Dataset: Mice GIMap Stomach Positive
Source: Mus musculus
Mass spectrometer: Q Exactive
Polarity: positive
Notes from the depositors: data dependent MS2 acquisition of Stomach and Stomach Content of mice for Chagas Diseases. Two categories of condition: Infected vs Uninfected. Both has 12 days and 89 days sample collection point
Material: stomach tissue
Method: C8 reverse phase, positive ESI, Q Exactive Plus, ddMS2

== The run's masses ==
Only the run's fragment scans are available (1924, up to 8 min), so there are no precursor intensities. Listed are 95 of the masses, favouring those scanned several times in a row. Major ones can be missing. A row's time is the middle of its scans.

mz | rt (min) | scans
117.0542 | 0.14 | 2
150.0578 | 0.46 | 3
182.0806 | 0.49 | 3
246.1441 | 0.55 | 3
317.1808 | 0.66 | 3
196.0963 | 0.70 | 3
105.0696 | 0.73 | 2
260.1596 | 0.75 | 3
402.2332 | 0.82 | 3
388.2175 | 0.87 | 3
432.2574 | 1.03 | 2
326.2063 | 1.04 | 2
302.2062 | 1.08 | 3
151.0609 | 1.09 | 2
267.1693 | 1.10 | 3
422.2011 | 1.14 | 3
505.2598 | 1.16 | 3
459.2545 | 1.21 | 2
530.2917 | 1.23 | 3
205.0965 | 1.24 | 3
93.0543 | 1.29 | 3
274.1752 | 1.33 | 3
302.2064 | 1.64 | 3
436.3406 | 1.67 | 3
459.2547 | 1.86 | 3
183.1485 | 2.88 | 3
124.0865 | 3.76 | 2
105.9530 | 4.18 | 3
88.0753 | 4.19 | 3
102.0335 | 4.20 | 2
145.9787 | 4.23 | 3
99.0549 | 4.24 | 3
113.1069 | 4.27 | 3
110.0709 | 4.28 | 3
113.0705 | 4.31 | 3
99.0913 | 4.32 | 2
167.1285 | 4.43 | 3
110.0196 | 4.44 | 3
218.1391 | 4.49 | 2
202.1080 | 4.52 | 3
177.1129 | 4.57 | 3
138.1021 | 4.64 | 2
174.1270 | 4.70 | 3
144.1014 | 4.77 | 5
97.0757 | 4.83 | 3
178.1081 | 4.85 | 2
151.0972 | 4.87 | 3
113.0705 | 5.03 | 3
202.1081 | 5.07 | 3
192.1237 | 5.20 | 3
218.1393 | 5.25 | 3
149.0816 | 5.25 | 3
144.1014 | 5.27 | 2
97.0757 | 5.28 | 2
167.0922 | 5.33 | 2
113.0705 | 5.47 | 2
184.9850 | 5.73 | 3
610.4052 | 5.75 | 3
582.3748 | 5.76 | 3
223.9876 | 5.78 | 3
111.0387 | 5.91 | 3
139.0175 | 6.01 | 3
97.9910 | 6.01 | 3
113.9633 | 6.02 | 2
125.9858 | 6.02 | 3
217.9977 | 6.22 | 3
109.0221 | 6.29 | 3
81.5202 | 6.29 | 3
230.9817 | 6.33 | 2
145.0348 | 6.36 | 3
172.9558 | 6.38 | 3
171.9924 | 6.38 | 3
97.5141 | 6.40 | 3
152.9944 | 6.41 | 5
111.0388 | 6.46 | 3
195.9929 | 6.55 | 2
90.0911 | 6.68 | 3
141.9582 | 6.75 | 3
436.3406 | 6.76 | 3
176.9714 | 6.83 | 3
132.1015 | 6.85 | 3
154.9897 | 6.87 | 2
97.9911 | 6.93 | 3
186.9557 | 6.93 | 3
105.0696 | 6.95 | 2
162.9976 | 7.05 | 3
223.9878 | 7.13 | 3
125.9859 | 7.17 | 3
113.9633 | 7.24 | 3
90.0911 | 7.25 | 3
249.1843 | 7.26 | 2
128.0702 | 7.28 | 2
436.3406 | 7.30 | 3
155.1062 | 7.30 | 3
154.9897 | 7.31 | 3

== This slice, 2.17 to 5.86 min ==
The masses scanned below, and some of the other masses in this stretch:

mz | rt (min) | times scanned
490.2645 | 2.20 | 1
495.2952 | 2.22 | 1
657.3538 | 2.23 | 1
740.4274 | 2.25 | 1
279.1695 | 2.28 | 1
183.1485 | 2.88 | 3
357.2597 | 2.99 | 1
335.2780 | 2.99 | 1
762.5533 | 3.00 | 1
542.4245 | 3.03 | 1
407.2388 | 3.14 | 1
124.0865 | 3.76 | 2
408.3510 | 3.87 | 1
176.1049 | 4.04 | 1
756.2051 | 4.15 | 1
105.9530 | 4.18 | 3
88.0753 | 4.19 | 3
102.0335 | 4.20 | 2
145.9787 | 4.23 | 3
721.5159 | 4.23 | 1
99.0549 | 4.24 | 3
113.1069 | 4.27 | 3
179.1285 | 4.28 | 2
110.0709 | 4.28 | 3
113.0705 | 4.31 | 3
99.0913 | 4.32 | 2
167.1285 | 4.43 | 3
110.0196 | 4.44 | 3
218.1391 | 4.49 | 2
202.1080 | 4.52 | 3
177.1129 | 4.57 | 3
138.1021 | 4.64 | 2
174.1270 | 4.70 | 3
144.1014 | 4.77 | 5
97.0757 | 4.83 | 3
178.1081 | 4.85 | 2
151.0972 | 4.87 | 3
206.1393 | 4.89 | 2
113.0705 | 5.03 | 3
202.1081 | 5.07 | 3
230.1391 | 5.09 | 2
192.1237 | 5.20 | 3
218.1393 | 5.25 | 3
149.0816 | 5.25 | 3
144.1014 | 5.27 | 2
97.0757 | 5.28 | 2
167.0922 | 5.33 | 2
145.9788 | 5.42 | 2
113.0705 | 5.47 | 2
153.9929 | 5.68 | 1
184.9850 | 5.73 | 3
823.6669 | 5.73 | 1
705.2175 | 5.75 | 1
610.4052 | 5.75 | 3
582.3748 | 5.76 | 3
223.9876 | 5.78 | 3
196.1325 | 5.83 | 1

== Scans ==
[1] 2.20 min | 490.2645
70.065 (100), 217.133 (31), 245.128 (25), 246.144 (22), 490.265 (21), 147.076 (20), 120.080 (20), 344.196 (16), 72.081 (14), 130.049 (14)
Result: Peaks explained: 246.144 C10H20N3O4+, 245.128 C14H17N2O2+, 217.133 C13H17N2O+, 147.076 C5H11N2O3+, 120.080 C8H10N+, 70.065 C4H8N+. Ion C24H36N5O6+, likely [M+H]+ of C24H35N5O6; structure open. (p = 0.99). Class: Polypeptides.
Possible structures for C24H35N5O6 [M+H]+ (probability):
  0.23 CC(C)C(NC(=O)C(Cc1ccccc1)NC(=O)C1CCCN1)C(=O)NC(CCC(N)=O)C(=O)O (in silico)
  0.77 other

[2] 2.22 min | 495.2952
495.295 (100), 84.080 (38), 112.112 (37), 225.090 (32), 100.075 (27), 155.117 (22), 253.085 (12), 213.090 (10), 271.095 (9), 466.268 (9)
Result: Peaks explained: 112.112 C7H14N+, 84.080 C5H10N+. Ion C28H39N4O4+, likely [M+H]+ of C28H38N4O4; structure open. (p = 0.97). Class: Macrolactams.
Possible structures for C28H38N4O4 [M+H]+ (probability):
  0.17 O=C1CC2NCCCNCCCCN(CCCN1)C(=O)CCc1ccc(O)c(c1)Oc1ccc2cc1 (in silico)
  0.03 O=C1CC2NCCCNCCCCN(CCCN1)C(=O)C(Cc1ccc(O)cc1)c1cc2ccc1O (in silico)
  0.80 other

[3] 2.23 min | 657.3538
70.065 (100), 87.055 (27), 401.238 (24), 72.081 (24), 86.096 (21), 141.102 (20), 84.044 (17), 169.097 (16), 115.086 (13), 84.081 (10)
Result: Assigned product ions: 141.102 C7H13N2O+, 87.055 C3H7N2O+, 86.096 C5H12N+, 84.044 C4H6NO+, 72.081 C4H10N+, 70.065 C4H8N+. Ion C28H49N8O10+, likely [M+H]+ of C28H48N8O10; structure open. (p = 0.98) Class: Polypeptides.

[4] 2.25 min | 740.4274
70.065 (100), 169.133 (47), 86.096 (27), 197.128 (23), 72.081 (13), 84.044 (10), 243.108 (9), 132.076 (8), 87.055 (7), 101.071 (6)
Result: Assigned product ions: 169.133 C9H17N2O+, 70.065 C4H8N+. Ion C33H58N9O10+, likely [M+H]+ of C33H57N9O10; structure open. (p = 0.96) Class: Polypeptides.

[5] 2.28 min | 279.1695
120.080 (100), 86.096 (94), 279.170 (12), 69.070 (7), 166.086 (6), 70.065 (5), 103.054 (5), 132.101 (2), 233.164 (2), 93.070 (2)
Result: Diagnostic: 120.080 phenylalanine immonium, 86.096 leucine/isoleucine immonium. Neutral formula C15H22N2O3 ([M+H]+); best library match H-Leu-Phe-OH, SMILES CC(C)CC(N)C(=O)NC(Cc1ccccc1)C(=O)O. A positional isomer or stereoisomer could give the same spectrum. Class: Organic acids and derivatives > Carboxylic acids and derivatives.

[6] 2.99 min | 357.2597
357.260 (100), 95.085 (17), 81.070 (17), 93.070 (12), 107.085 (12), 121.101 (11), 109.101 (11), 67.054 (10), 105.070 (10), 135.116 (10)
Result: Small ions: 121.101 C9H13+, 107.085 C8H11+, 95.085 C7H11+, 93.070 C7H9+, 81.070 C6H9+. Candidate ion formulas, none certain: C24H37S+ 0.50. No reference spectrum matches.

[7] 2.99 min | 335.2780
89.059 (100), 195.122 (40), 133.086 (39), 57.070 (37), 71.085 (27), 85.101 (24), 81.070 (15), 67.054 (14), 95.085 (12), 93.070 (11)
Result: Peaks explained: 195.122 C8H19O5+, 85.101 C6H13+, 71.085 C5H11+, 57.070 C4H9+. Tentatively 2-[2-[2-(2-decoxyethoxy)ethoxy]ethoxy]ethanol, CCCCCCCCCCOCCOCCOCCOCCO or a related isomer (C18H38O5, [M+H]+). (p = 0.66) Class: Organooxygen compounds.

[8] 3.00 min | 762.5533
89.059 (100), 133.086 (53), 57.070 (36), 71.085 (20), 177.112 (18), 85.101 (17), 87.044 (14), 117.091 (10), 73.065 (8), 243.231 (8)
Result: Fragments: 133.086 C6H13O3+, 89.059 C4H9O2+. Ion C37H80NO14+, likely [M+NH4]+ of C37H76O14; structure open. (p = 0.88). Class: Organooxygen compounds.
Possible structures for C37H76O14 [M+NH4]+ (probability):
  0.46 CCCCCCCCCCCOCCOCCOCCOCCOCCOCCOCCOCCOCCOCCOCCOCCOCCO
  0.54 other

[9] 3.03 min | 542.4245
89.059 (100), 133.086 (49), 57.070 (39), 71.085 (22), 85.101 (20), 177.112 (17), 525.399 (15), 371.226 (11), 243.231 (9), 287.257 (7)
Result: Losses from the precursor: NH3 to 525.399. Peaks explained: 177.112 C8H17O4+, 133.086 C6H13O3+, 89.059 C4H9O2+, 85.101 C6H13+, 71.085 C5H11+, 57.070 C4H9+. Tentatively CCCCCCCCCCCOCCOCCOCCOCCOCCOCCOCCOCCO or a related isomer (C27H56O9, [M+NH4]+). (p = 0.60) Class: Organooxygen compounds.

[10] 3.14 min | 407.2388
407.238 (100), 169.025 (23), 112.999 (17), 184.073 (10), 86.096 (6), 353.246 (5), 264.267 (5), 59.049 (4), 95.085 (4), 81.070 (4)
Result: Small ions: 95.085 C7H11+, 86.096 C5H12N+, 81.070 C6H9+, 59.049 C3H7O+. No confident formula. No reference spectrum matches.

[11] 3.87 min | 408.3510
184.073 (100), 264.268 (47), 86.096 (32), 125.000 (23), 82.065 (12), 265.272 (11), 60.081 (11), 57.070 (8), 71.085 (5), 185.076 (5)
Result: Small ions: 86.096 C5H12N+, 82.065 C5H8N+, 60.081 C3H10N+, 57.070 C4H9+. No confident formula. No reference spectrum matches.

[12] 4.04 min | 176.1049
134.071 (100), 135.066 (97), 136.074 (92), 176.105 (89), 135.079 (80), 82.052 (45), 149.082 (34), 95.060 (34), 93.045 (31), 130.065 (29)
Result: Small ions: 149.082 C7H9N4+, 135.066 C6H7N4+, 134.071 C7H8N3+, 130.065 C9H8N+. Often a marker: 130.065 (indole methylene); isomers are possible. No confident formula. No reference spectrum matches.

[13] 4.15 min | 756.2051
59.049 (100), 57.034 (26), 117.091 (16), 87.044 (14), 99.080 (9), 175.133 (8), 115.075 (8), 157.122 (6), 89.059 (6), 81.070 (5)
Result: Small ions: 117.091 C6H13O2+, 99.080 C6H11O+, 87.044 C4H7O2+, 59.049 C3H7O+, 57.034 C3H5O+. Candidate ion formulas, none certain: C43H34NO12+ 0.28. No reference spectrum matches.

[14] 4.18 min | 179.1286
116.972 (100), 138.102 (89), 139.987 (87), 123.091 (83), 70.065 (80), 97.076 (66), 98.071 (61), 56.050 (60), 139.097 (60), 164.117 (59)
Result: Ion formula C9H15N4+; adduct and structure open. A better scan would help confirm this. (p = 0.98)

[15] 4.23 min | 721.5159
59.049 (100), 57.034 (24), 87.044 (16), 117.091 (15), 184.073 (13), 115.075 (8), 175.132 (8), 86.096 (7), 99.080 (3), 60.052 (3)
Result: Candidate ion formulas, none certain: C49H69O4+ 0.52. If right, neutral C49H68O4, [M+H]+. If C49H69O4+: assigned product ions: 117.091 C6H13O2+, 87.044 C4H7O2+, 59.049 C3H7O+, 57.034 C3H5O+. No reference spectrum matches.

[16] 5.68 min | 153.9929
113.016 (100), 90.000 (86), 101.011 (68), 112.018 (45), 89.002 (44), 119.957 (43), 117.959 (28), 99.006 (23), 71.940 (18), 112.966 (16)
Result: Likely iron adduct ion: FeC3H6N4+. A better scan would help confirm this. (p = 0.88)

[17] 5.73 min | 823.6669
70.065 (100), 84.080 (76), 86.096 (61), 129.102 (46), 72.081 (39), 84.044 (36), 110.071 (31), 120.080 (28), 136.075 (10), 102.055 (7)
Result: Small ions: 129.102 C6H13N2O+, 86.096 C5H12N+, 84.080 C5H10N+, 72.081 C4H10N+, 70.065 C4H8N+. Often a marker: 86.096 (leucine or isoleucine immonium), 84.080 (lysine or pipecolate immonium), 70.065 (proline immonium); isomers are possible. No confident formula. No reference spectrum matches.

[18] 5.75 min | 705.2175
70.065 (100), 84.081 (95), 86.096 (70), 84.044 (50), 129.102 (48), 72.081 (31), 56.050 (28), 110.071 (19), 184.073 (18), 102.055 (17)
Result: Small ions: 129.102 C6H13N2O+, 86.096 C5H12N+, 84.081 C5H10N+, 84.044 C4H6NO+, 70.065 C4H8N+. Often a marker: 84.081 (lysine or pipecolate immonium), 84.044 (glutamate or glutamine fragment), 70.065 (proline immonium); isomers are possible. No confident formula. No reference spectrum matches.

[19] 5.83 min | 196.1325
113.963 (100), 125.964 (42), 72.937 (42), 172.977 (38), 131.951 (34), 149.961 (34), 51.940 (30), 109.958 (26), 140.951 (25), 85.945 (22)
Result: No confident formula. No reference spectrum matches.

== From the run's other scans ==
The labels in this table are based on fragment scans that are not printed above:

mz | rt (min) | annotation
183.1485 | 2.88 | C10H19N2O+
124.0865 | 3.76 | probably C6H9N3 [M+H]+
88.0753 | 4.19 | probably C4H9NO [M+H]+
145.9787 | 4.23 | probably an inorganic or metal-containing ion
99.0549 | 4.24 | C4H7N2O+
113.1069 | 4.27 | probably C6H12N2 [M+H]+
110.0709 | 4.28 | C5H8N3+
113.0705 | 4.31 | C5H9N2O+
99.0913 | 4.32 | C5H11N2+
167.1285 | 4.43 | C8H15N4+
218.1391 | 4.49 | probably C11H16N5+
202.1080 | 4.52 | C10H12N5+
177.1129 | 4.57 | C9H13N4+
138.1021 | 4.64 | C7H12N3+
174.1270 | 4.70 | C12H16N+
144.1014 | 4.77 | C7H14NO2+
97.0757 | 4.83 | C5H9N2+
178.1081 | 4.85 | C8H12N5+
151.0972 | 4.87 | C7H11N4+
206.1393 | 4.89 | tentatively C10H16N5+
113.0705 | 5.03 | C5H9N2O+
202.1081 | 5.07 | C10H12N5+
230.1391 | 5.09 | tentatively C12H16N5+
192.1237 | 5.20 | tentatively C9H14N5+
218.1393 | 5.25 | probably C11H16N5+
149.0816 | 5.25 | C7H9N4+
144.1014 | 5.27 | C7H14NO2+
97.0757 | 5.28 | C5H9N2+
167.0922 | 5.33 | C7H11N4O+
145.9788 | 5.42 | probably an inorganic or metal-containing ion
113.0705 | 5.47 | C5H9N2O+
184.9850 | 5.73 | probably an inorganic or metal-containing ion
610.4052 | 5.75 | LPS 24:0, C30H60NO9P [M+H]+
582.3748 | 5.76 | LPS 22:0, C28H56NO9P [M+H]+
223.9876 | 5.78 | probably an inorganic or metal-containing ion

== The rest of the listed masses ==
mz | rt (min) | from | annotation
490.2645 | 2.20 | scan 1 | probably C24H35N5O6 [M+H]+
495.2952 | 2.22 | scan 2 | probably C28H38N4O4 [M+H]+
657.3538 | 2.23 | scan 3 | probably C28H48N8O10 [M+H]+
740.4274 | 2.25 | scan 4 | probably C33H57N9O10 [M+H]+
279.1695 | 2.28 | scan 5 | putatively H-Leu-Phe-OH or an isomer, C15H22N2O3 [M+H]+
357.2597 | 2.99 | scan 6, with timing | probably [M+Na]+ of the molecule that gives 335.2780 (C18H38O5), usually a lab contaminant
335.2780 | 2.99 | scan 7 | tentatively 2-[2-[2-(2-decoxyethoxy)ethoxy]ethoxy]ethanol or an isomer, C18H38O5 [M+H]+, usually a lab contaminant
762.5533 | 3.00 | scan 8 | probably C37H76O14 [M+NH4]+, in a PEG-type series, so probably a contaminant
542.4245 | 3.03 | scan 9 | tentatively CCCCCCCCCCCOCCOCCOCCOCCOCCOCCOCCOCCO or an isomer, C27H56O9 [M+NH4]+, usually a lab contaminant
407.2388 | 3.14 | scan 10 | not assigned
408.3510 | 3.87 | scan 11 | not assigned
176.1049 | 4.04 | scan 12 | not assigned
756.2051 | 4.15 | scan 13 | not assigned
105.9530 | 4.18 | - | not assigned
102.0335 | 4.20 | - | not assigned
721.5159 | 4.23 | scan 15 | not assigned
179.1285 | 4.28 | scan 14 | probably C9H15N4+
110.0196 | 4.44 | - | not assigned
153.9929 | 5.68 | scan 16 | probably an iron adduct ion
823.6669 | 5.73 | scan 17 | not assigned
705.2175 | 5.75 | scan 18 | not assigned
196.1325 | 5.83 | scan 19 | not assigned

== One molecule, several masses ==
- At 2.99 min, 2 masses probably come from one molecule, tentatively 2-[2-[2-(2-decoxyethoxy)ethoxy]ethoxy]ethanol or an isomer (C18H38O5), usually a lab contaminant: 335.2780 [M+H]+ and 357.2597 [M+Na]+.